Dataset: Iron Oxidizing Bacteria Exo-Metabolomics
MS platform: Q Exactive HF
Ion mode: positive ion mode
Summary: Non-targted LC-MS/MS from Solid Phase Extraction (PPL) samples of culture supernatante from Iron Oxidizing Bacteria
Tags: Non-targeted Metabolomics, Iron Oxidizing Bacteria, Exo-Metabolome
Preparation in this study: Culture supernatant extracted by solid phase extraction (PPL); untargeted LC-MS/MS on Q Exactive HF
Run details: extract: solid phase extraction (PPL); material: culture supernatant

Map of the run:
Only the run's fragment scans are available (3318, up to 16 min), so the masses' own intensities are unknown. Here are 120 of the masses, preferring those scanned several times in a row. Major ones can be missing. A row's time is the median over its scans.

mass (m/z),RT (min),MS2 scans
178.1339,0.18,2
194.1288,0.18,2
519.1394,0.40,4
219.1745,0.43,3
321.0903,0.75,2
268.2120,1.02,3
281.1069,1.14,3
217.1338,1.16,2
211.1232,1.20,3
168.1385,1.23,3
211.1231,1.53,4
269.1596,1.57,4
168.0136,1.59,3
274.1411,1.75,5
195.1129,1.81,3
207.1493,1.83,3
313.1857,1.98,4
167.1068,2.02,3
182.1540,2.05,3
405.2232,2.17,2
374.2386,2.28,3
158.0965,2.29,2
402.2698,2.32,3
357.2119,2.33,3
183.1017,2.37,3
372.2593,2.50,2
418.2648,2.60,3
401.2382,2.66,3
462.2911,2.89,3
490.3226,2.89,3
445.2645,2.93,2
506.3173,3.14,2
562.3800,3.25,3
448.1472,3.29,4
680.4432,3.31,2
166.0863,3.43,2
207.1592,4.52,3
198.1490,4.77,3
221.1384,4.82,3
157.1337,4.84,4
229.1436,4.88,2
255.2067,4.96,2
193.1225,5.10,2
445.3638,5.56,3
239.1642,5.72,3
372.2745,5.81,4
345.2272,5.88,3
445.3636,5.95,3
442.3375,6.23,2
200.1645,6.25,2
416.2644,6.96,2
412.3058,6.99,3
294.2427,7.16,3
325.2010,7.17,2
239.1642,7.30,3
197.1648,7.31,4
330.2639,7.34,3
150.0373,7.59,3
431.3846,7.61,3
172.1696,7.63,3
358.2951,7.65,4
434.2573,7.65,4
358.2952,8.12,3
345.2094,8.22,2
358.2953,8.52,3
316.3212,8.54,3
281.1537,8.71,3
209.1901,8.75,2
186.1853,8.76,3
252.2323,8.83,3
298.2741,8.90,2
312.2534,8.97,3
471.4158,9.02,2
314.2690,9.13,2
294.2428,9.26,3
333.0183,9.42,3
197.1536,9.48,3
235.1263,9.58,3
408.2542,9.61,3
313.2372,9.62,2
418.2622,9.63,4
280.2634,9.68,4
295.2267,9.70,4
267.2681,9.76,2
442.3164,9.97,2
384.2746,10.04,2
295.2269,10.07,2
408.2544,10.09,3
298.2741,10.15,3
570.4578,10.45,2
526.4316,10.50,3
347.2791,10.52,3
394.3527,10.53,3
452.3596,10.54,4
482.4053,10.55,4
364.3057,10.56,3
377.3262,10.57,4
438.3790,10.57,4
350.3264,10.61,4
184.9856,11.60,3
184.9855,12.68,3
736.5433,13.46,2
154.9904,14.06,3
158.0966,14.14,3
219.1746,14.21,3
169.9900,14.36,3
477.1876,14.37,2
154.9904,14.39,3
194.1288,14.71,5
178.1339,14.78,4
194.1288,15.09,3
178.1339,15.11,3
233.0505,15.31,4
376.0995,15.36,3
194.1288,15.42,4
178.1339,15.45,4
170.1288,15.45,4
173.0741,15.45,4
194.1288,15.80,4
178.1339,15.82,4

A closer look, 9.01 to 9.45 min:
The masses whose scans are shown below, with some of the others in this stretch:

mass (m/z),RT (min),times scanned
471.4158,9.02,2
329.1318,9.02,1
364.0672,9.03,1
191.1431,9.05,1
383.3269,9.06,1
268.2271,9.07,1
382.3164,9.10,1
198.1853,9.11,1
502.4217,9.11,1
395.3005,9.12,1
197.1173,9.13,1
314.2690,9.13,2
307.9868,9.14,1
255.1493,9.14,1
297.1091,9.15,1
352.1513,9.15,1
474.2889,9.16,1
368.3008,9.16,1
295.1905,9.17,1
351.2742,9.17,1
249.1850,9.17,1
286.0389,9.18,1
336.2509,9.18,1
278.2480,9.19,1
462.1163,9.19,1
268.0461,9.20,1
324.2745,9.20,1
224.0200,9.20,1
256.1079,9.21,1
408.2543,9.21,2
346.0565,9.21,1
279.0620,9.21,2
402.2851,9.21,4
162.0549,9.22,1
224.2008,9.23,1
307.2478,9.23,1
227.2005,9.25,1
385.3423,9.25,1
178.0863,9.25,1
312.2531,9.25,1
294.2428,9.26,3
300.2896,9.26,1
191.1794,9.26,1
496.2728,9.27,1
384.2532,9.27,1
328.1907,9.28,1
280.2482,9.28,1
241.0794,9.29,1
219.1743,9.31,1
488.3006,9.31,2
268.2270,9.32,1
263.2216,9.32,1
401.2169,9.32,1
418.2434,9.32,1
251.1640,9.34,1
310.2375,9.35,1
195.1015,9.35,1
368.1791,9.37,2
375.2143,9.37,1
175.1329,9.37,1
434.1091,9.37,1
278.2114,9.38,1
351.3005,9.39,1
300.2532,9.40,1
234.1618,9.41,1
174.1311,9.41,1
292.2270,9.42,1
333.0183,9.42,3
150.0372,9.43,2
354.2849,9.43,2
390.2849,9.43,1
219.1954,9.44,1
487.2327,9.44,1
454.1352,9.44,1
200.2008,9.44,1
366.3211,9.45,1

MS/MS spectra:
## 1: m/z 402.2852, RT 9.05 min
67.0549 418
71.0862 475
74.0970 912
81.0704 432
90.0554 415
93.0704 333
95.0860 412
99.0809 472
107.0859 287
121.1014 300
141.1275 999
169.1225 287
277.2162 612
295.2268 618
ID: Composition C21H40NO6+; not identified further.
Peak assignments:
67.0549 C5H7+
71.0862 C5H11+
74.0970 C4H12N+
81.0704 C6H9+
90.0554 C3H8NO2+
93.0704 C7H9+
95.0860 C7H11+
99.0809 C6H11O+
107.0859 C8H11+
121.1014 C9H13+
141.1275 C9H17O+
169.1225 C10H17O2+
277.2162 C18H29O2+
295.2268 C18H31O3+

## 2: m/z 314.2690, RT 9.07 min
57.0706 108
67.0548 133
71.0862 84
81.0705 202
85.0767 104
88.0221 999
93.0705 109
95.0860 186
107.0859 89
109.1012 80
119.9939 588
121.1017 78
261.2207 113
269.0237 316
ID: Composition C18H36NO3+; not identified further. Some main peaks are unassigned, so the spectrum may be mixed.

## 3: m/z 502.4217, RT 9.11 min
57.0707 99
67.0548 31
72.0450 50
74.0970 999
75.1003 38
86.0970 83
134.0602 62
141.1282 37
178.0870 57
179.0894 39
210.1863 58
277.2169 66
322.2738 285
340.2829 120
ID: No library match. No confident formula. Small ions: 86.0970 C5H12N+, 74.0970 C4H12N+.

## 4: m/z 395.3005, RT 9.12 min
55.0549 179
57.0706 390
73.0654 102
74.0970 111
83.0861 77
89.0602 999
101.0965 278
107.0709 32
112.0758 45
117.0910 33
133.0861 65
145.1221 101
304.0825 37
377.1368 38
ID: [M+H]+ of C20H42O7; a weak lead is CCCCOCCOCCOCCOCCOCCOCCOCCCC or something close to it. Likely class: Organooxygen compounds.
Peak assignments:
55.0549 C4H7+
57.0706 C4H9+
73.0654 C4H9O+
83.0861 C6H11+
89.0602 C4H9O2+
101.0965 C6H13O+
133.0861 C6H13O3+
145.1221 C8H17O2+
Chance of each structure for C20H42O7 [M+H]+:
36% CCCCOCCOCCOCCOCCOCCOCCOCCCC
64% not listed

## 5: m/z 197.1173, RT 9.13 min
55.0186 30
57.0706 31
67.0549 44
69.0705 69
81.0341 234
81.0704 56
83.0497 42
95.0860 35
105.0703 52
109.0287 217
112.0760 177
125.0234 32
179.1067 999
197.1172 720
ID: [M+H]+ of C11H16O3; best candidate, uncertain: 5-hexylfuran-2-carboxylic acid, CCCCCCc1ccc(C(=O)O)o1.
Peak assignments:
67.0549 C5H7+
69.0705 C5H9+
81.0341 C5H5O+
81.0704 C6H9+
83.0497 C5H7O+
105.0703 C8H9+ loss of C3H8O3
109.0287 C6H5O2+ loss of C5H12O
179.1067 C11H15O2+ loss of H2O
197.1172 C11H17O3+ (precursor)
Chance of each structure for C11H16O3 [M+H]+:
62% 5-hexylfuran-2-carboxylic acid, CCCCCCc1ccc(C(=O)O)o1
3% 5-hexylfuran-3-carboxylic acid, CCCCCCc1cc(C(=O)O)co1
35% not listed

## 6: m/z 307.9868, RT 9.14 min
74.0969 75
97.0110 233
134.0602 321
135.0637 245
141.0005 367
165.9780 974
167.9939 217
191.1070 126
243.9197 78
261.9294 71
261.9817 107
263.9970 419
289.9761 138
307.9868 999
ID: Likely formula C13H9NO2S3 ([M+H]+, ion C13H10NO2S3+).
Peak assignments:
97.0110 C5H5S+
141.0005 C6H5O2S+
165.9780 C7H4NS2+
167.9939 C7H6NS2+
261.9817 C12H8NS3+ loss of CH2O2
263.9970 C12H10NS3+ loss of CO2
307.9868 C13H10NO2S3+ (precursor)

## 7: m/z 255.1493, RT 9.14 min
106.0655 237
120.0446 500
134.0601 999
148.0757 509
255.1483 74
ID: [M+H]+ of C16H18N2O; best candidate, uncertain: 1-Ethyl-3-methyldiphenylurea, CCN(C(=O)N(C)c1ccccc1)c1ccccc1. Likely class: Benzene and substituted derivatives.
Peak assignments:
106.0655 C7H8N+
120.0446 C7H6NO+
134.0601 C8H8NO+
148.0757 C9H10NO+
255.1483 C16H19N2O+ (precursor)
Chance of each structure for C16H18N2O [M+H]+:
57% 1-Ethyl-3-methyldiphenylurea, CCN(C(=O)N(C)c1ccccc1)c1ccccc1
43% not listed

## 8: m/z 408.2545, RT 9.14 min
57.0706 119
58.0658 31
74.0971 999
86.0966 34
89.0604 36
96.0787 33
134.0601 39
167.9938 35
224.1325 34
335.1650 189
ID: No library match. Formula candidates: C26H34NO3+, score 0.16. Small ions: 74.0971 C4H12N+.

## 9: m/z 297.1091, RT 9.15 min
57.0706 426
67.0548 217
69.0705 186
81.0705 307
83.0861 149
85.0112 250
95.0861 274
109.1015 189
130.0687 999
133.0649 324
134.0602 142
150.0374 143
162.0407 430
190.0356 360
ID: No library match. No confident formula. Small ions: 133.0649 C9H9O+, 109.1015 C8H13+, 95.0861 C7H11+, 83.0861 C6H11+, 81.0705 C6H9+, 69.0705 C5H9+, 67.0548 C5H7+.

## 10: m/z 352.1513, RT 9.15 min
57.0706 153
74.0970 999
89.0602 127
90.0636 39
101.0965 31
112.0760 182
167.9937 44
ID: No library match. Formula candidates: C16H22N3O6+, score 0.09. Small ions: 112.0760 C6H10NO+, 89.0602 C4H9O2+, 74.0970 C4H12N+.

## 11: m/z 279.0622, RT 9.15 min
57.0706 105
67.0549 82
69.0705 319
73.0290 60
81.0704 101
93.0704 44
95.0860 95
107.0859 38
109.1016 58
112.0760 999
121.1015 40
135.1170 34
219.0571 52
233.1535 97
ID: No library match. Formula candidates: C13H15N2OS2+, score 0.74. The first would be C13H14N2OS2 as [M+H]+. Assuming C13H15N2OS2+: peaks explained: 112.0760 C6H10NO+, 95.0860 C7H11+, 93.0704 C7H9+, 81.0704 C6H9+, 69.0705 C5H9+, 67.0549 C5H7+, 57.0706 C4H9+.

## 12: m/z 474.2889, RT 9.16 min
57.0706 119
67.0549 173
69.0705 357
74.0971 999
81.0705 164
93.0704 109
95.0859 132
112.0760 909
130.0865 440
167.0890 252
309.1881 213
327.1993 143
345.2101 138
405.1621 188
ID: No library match. Formula candidates: C24H44NO6S+, score 0.75. Assuming C24H44NO6S+: fragment formulas: 345.2101 C18H33O4S+, 327.1993 C18H31O3S+, 167.0890 C10H15S+, 130.0865 C6H12NO2+, 112.0760 C6H10NO+, 95.0859 C7H11+, 93.0704 C7H9+, 81.0705 C6H9+, 74.0971 C4H12N+, 69.0705 C5H9+, 67.0549 C5H7+, 57.0706 C4H9+.

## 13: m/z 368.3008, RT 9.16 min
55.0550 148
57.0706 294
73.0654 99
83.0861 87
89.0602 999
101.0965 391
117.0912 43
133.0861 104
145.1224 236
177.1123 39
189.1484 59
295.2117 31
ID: [M+NH4]+ of C18H38O6; best candidate, uncertain: CCCCOCCOCCOCCOCCOCCOCCCC. Likely class: Organooxygen compounds.
Peak assignments:
55.0550 C4H7+
57.0706 C4H9+
73.0654 C4H9O+
83.0861 C6H11+
89.0602 C4H9O2+
101.0965 C6H13O+
117.0912 C6H13O2+
133.0861 C6H13O3+
145.1224 C8H17O2+
189.1484 C10H21O3+
Chance of each structure for C18H38O6 [M+NH4]+:
68% CCCCOCCOCCOCCOCCOCCOCCCC
32% not listed

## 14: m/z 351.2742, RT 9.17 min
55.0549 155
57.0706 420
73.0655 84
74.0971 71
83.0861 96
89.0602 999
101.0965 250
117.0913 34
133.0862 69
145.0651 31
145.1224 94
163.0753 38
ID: Elutes with scan 13, and together they fit one molecule, C18H38O6, as [M+NH4]+ there and [M+H]+ here. [M+H]+ of C18H38O6; a weak lead is CCCCOCCOCCOCCOCCOCCOCCCC or something close to it. Likely class: Organooxygen compounds.
Peak assignments:
55.0549 C4H7+
57.0706 C4H9+
73.0655 C4H9O+
83.0861 C6H11+
89.0602 C4H9O2+
101.0965 C6H13O+
133.0862 C6H13O3+
145.1224 C8H17O2+
Chance of each structure for C18H38O6 [M+H]+:
42% CCCCOCCOCCOCCOCCOCCOCCCC
58% not listed

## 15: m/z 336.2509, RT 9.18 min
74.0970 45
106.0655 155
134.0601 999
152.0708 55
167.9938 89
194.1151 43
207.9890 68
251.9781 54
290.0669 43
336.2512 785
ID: Composition C18H35NNaO3+; not identified further. This ion alone may not settle the call.

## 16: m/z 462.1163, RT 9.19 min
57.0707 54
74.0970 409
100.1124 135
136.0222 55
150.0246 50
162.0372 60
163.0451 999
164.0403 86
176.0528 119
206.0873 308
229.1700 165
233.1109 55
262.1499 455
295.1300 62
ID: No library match. No confident formula. Small ions: 100.1124 C6H14N+, 74.0970 C4H12N+.

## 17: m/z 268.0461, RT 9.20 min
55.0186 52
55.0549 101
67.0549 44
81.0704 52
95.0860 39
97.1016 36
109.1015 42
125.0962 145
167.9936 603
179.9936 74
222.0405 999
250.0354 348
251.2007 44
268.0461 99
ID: [M+H]+ of C12H13NO2S2; best candidate, uncertain: 2-(1,3-benzothiazol-2-ylsulfanyl)pentanoic acid, CCCC(Sc1nc2ccccc2s1)C(=O)O. Likely class: Benzothiazoles.
Peak assignments:
55.0186 C3H3O+
55.0549 C4H7+
67.0549 C5H7+
81.0704 C6H9+
167.9936 C7H6NS2+
179.9936 C8H6NS2+ loss of C4H8O2
222.0405 C11H12NS2+ loss of CH2O2
250.0354 C12H12NOS2+ loss of H2O
268.0461 C12H14NO2S2+ (precursor)
Chance of each structure for C12H13NO2S2 [M+H]+:
60% 2-(1,3-benzothiazol-2-ylsulfanyl)pentanoic acid, CCCC(Sc1nc2ccccc2s1)C(=O)O
40% not listed

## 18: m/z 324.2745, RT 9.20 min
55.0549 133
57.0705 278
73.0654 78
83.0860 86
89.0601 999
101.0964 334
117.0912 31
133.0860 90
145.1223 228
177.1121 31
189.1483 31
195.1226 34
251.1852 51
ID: [M+NH4]+ of C16H34O5; best candidate, uncertain: 1-[2-[2-[2-(2-butoxyethoxy)ethoxy]ethoxy]ethoxy]butane, CCCCOCCOCCOCCOCCOCCCC. Likely class: Organooxygen compounds.
Peak assignments:
55.0549 C4H7+
57.0705 C4H9+
73.0654 C4H9O+
83.0860 C6H11+
89.0601 C4H9O2+
101.0964 C6H13O+
133.0860 C6H13O3+
145.1223 C8H17O2+
251.1852 C12H27O5+ loss of C4H11N
Chance of each structure for C16H34O5 [M+NH4]+:
60% 1-[2-[2-[2-(2-butoxyethoxy)ethoxy]ethoxy]ethoxy]butane, CCCCOCCOCCOCCOCCOCCCC
40% not listed

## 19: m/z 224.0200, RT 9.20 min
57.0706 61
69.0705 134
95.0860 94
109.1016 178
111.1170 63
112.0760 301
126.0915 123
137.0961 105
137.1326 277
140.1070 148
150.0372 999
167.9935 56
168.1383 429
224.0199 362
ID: Ion formula probably C10H10NOS2+.

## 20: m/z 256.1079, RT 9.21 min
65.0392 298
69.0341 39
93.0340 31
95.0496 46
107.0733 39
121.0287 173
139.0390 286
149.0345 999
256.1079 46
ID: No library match. No confident formula. Small ions: 65.0392 C5H5+.

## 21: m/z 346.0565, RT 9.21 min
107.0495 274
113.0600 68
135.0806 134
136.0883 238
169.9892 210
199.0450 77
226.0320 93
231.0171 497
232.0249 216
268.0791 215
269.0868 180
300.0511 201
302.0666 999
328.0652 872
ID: Ion formula probably C17H16NO3S2+. This ion alone may not settle the call.

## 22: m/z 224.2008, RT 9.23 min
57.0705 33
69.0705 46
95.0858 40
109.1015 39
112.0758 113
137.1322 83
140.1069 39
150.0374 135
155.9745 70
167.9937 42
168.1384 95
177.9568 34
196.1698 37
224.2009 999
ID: Likely formula C14H25NO ([M+H]+, ion C14H26NO+).
Peak assignments:
57.0705 C4H9+
69.0705 C5H9+
95.0858 C7H11+
109.1015 C8H13+
112.0758 C6H10NO+
137.1322 C10H17+ loss of C4H9NO
140.1069 C8H14NO+ loss of C6H12
168.1384 C10H18NO+ loss of C4H8
196.1698 C12H22NO+ loss of C2H4
224.2009 C14H26NO+ (precursor)

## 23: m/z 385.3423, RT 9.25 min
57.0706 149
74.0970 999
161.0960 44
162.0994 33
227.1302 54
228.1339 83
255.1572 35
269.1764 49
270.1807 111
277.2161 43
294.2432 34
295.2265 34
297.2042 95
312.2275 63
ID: Ion formula probably C22H45N2O3+. This ion alone may not settle the call.
Peak assignments:
57.0706 C4H9+
74.0970 C4H12N+
161.0960 C11H13O+

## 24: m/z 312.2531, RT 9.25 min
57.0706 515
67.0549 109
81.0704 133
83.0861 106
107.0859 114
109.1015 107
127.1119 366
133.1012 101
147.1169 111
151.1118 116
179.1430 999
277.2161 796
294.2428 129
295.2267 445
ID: Likely formula C18H30O3 ([M+NH4]+, ion C18H34NO3+).
Peak assignments:
57.0706 C4H9+
67.0549 C5H7+
81.0704 C6H9+
83.0861 C6H11+
107.0859 C8H11+
109.1015 C8H13+
127.1119 C8H15O+
133.1012 C10H13+
147.1169 C11H15+
151.1118 C10H15O+
179.1430 C12H19O+
277.2161 C18H29O2+ loss of H2O + NH3
294.2428 C18H32NO2+ loss of H2O
Chance of each structure for C18H30O3 [M+NH4]+:
14% 7-(5-heptylfuran-2-yl)heptanoic acid, CCCCCCCc1ccc(CCCCCCC(=O)O)o1
86% not listed

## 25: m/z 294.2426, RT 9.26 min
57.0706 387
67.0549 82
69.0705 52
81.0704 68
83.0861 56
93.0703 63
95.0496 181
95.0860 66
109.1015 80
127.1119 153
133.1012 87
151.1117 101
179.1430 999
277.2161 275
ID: Composition C18H32NO2+; not identified further.
Peak assignments:
57.0706 C4H9+
67.0549 C5H7+
69.0705 C5H9+
81.0704 C6H9+
83.0861 C6H11+
93.0703 C7H9+
95.0496 C6H7O+
95.0860 C7H11+
109.1015 C8H13+
127.1119 C8H15O+
133.1012 C10H13+
151.1117 C10H15O+
179.1430 C12H19O+

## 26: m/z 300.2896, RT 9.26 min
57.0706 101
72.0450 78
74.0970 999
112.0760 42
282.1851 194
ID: Likely formula C18H37NO2 ([M+H]+, ion C18H38NO2+).
Peak assignments:
57.0706 C4H9+
72.0450 C3H6NO+
74.0970 C4H12N+
112.0760 C6H10NO+

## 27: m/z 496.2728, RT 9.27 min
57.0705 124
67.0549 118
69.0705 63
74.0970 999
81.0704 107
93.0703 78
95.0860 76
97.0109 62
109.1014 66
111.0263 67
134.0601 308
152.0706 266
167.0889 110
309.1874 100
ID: Likely formula C26H41NO6S ([M+H]+, ion C26H42NO6S+).
Peak assignments:
57.0705 C4H9+
67.0549 C5H7+
69.0705 C5H9+
74.0970 C4H12N+
81.0704 C6H9+
93.0703 C7H9+
95.0860 C7H11+
97.0109 C5H5S+
109.1014 C8H13+
111.0263 C6H7S+
134.0601 C8H8NO+
152.0706 C8H10NO2+
167.0889 C10H15S+

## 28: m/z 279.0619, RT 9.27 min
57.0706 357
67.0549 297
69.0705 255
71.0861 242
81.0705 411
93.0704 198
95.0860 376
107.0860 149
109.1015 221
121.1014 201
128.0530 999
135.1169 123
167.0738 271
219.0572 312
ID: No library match. Formula candidates: C13H15N2OS2+, score 0.67. The first would be C13H14N2OS2 as [M+H]+. Assuming C13H15N2OS2+: assigned product ions: 128.0530 C6H10NS+, 121.1014 C9H13+, 107.0860 C8H11+, 95.0860 C7H11+, 93.0704 C7H9+, 81.0705 C6H9+, 71.0861 C5H11+, 69.0705 C5H9+, 67.0549 C5H7+, 57.0706 C4H9+.

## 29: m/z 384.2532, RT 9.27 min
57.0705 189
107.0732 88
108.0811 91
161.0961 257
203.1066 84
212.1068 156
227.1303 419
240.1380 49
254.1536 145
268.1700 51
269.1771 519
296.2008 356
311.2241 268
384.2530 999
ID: Composition C24H34NO3+; not identified further.

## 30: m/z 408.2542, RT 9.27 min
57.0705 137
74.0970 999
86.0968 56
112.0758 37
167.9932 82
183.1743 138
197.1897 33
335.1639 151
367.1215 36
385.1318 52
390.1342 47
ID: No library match. Formula candidates: C26H34NO3+, score 0.35. Small ions: 86.0968 C5H12N+, 74.0970 C4H12N+, 57.0705 C4H9+.

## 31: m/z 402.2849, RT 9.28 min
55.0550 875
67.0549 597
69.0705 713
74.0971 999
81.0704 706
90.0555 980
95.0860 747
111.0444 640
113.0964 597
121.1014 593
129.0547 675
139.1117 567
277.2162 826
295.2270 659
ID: Composition C21H40NO6+; not identified further.
Peak assignments:
55.0550 C4H7+
67.0549 C5H7+
69.0705 C5H9+
74.0971 C4H12N+
81.0704 C6H9+
90.0555 C3H8NO2+
95.0860 C7H11+
111.0444 C6H7O2+
113.0964 C7H13O+
121.1014 C9H13+
129.0547 C6H9O3+
139.1117 C9H15O+
277.2162 C18H29O2+
295.2270 C18H31O3+

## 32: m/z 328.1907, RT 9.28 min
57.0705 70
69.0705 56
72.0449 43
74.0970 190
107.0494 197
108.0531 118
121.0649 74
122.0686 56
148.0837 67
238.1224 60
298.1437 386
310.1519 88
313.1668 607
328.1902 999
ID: Composition C20H26NO3+; not identified further.

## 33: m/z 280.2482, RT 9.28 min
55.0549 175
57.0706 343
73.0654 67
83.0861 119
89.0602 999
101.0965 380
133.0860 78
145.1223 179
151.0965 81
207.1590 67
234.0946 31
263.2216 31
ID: [M+NH4]+ of C14H30O4; best candidate, uncertain: 1-[2-[2-(2-butoxyethoxy)ethoxy]ethoxy]butane, CCCCOCCOCCOCCOCCCC. Likely class: Organooxygen compounds.
Peak assignments:
55.0549 C4H7+
57.0706 C4H9+
73.0654 C4H9O+
83.0861 C6H11+
101.0965 C6H13O+
145.1223 C8H17O2+
151.0965 C6H15O4+
207.1590 C10H23O4+ loss of C4H11N
Chance of each structure for C14H30O4 [M+NH4]+:
60% 1-[2-[2-(2-butoxyethoxy)ethoxy]ethoxy]butane, CCCCOCCOCCOCCOCCCC
40% not listed

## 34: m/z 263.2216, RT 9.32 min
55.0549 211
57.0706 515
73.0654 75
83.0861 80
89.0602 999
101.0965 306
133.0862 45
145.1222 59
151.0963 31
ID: Comes out with scan 33, and the two masses fit one molecule, C14H30O4, as [M+NH4]+ there and [M+H]+ here. [M+H]+ of C14H30O4; best candidate, uncertain: 1-[2-[2-(2-butoxyethoxy)ethoxy]ethoxy]butane, CCCCOCCOCCOCCOCCCC. Likely class: Organooxygen compounds.
Peak assignments:
55.0549 C4H7+
57.0706 C4H9+
73.0654 C4H9O+
83.0861 C6H11+
101.0965 C6H13O+
145.1222 C8H17O2+
Chance of each structure for C14H30O4 [M+H]+:
55% 1-[2-[2-(2-butoxyethoxy)ethoxy]ethoxy]butane, CCCCOCCOCCOCCOCCCC
45% not listed

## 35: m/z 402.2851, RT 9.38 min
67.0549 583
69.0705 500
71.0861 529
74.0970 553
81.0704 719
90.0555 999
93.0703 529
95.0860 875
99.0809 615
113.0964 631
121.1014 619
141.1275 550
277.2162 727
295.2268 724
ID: Composition C21H40NO6+; not identified further.
Peak assignments:
67.0549 C5H7+
69.0705 C5H9+
71.0861 C5H11+
74.0970 C4H12N+
81.0704 C6H9+
90.0555 C3H8NO2+
93.0703 C7H9+
95.0860 C7H11+
99.0809 C6H11O+
113.0964 C7H13O+
121.1014 C9H13+
141.1275 C9H17O+
277.2162 C18H29O2+
295.2268 C18H31O3+

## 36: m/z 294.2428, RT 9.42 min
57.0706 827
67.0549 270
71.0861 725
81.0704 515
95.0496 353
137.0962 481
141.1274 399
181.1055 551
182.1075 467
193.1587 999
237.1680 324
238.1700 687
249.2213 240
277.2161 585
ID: Composition C18H32NO2+; not identified further.
Peak assignments:
57.0706 C4H9+
67.0549 C5H7+
71.0861 C5H11+
81.0704 C6H9+
95.0496 C6H7O+
137.0962 C9H13O+
141.1274 C9H17O+
193.1587 C13H21O+
249.2213 C17H29O+ loss of CH3NO
277.2161 C18H29O2+ loss of NH3

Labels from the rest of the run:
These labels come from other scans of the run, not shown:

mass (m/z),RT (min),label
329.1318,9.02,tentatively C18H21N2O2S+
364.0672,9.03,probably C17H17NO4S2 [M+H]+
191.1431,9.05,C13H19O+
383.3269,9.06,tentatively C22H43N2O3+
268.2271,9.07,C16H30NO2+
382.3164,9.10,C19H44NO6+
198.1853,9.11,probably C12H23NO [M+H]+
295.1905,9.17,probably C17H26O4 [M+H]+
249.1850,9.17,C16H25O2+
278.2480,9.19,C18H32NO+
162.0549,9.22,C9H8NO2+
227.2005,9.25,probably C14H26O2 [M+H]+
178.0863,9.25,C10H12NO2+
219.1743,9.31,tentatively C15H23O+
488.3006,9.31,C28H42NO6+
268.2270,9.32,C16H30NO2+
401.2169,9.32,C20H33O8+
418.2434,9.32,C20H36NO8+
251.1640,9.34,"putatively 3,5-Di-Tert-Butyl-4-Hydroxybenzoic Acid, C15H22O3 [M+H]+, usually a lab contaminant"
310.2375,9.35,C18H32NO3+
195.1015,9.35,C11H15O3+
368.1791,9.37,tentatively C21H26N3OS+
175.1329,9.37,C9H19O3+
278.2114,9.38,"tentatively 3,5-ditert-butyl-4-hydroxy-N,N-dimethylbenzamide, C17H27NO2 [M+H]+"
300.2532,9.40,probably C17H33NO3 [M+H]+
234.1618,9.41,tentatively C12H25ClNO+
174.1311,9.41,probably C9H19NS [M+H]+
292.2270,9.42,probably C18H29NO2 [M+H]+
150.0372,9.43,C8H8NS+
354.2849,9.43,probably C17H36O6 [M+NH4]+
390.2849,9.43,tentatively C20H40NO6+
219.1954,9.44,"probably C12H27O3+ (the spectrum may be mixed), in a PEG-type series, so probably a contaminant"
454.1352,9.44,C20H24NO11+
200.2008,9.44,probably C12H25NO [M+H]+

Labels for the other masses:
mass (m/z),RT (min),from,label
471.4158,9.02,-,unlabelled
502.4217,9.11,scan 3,unlabelled
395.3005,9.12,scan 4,"tentatively CCCCOCCOCCOCCOCCOCCOCCOCCCC or an isomer, C20H42O7 [M+H]+, usually a lab contaminant"
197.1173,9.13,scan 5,"tentatively 5-hexylfuran-2-carboxylic acid, C11H16O3 [M+H]+"
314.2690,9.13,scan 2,probably C18H36NO3+ (the spectrum may be mixed)
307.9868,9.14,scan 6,probably C13H9NO2S3 [M+H]+
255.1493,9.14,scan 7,"tentatively 1-Ethyl-3-methyldiphenylurea, C16H18N2O [M+H]+"
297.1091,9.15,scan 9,unlabelled
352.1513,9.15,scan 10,unlabelled
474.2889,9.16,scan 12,unlabelled
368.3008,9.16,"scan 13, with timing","probably [M+NH4]+ of the molecule that gives 351.2742 (tentatively CCCCOCCOCCOCCOCCOCCOCCCC or an isomer), usually a lab contaminant"
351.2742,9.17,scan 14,"tentatively CCCCOCCOCCOCCOCCOCCOCCCC or an isomer, C18H38O6 [M+H]+, usually a lab contaminant"
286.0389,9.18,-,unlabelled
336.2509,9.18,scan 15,probably C18H35NNaO3+
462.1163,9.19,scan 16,unlabelled
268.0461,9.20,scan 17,"tentatively 2-(1,3-benzothiazol-2-ylsulfanyl)pentanoic acid, C12H13NO2S2 [M+H]+"
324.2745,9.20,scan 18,"tentatively 1-[2-[2-[2-(2-butoxyethoxy)ethoxy]ethoxy]ethoxy]butane, C16H34O5 [M+NH4]+, usually a lab contaminant"
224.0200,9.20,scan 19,tentatively C10H10NOS2+
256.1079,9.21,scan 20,unlabelled
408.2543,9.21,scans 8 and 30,unlabelled
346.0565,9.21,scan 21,tentatively C17H16NO3S2+
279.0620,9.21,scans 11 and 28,unlabelled
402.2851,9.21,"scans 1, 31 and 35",C21H40NO6+
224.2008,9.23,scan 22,probably C14H25NO [M+H]+
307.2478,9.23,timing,"probably [M+H]+ of the molecule that gives 324.2745 (C16H34O5), usually a lab contaminant"
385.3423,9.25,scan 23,tentatively C22H45N2O3+
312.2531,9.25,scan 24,probably C18H30O3 [M+NH4]+
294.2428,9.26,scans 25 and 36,C18H32NO2+
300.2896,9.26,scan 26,probably C18H37NO2 [M+H]+
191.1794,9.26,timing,probably [M+H-2H2O]+ of the molecule that gives 227.2005 (C14H26O2)
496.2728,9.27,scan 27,probably C26H41NO6S [M+H]+
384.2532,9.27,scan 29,probably C24H34NO3+
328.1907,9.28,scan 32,probably C20H26NO3+
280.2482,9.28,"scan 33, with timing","probably [M+NH4]+ of the molecule that gives 263.2216 (tentatively 1-[2-[2-(2-butoxyethoxy)ethoxy]ethoxy]butane), usually a lab contaminant"
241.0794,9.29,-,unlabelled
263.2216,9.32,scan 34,"tentatively 1-[2-[2-(2-butoxyethoxy)ethoxy]ethoxy]butane, C14H30O4 [M+H]+, usually a lab contaminant"
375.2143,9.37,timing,probably [M+K]+ of the molecule that gives 354.2849 (C17H36O6)
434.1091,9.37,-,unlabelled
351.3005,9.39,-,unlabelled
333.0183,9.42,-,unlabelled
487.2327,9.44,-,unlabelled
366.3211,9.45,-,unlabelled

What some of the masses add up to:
- At 9.17 min, 2 masses probably come from one molecule, tentatively CCCCOCCOCCOCCOCCOCCOCCCC or an isomer (C18H38O6), usually a lab contaminant: 351.2742 [M+H]+ and 368.3008 [M+NH4]+.
- At 9.20 min, 2 masses probably come from one molecule, tentatively 1-[2-[2-[2-(2-butoxyethoxy)ethoxy]ethoxy]ethoxy]butane (C16H34O5), usually a lab contaminant: 324.2745 [M+NH4]+ and 307.2478 [M+H]+.
- At 9.25 min, 2 masses probably come from one molecule, C14H26O2: 227.2005 [M+H]+ and 191.1794 [M+H-2H2O]+.
- At 9.32 min, 2 masses probably come from one molecule, tentatively 1-[2-[2-(2-butoxyethoxy)ethoxy]ethoxy]butane (C14H30O4), usually a lab contaminant: 263.2216 [M+H]+ and 280.2482 [M+NH4]+.
- At 9.43 min, 2 masses probably come from one molecule, C17H36O6: 354.2849 [M+NH4]+ and 375.2143 [M+K]+.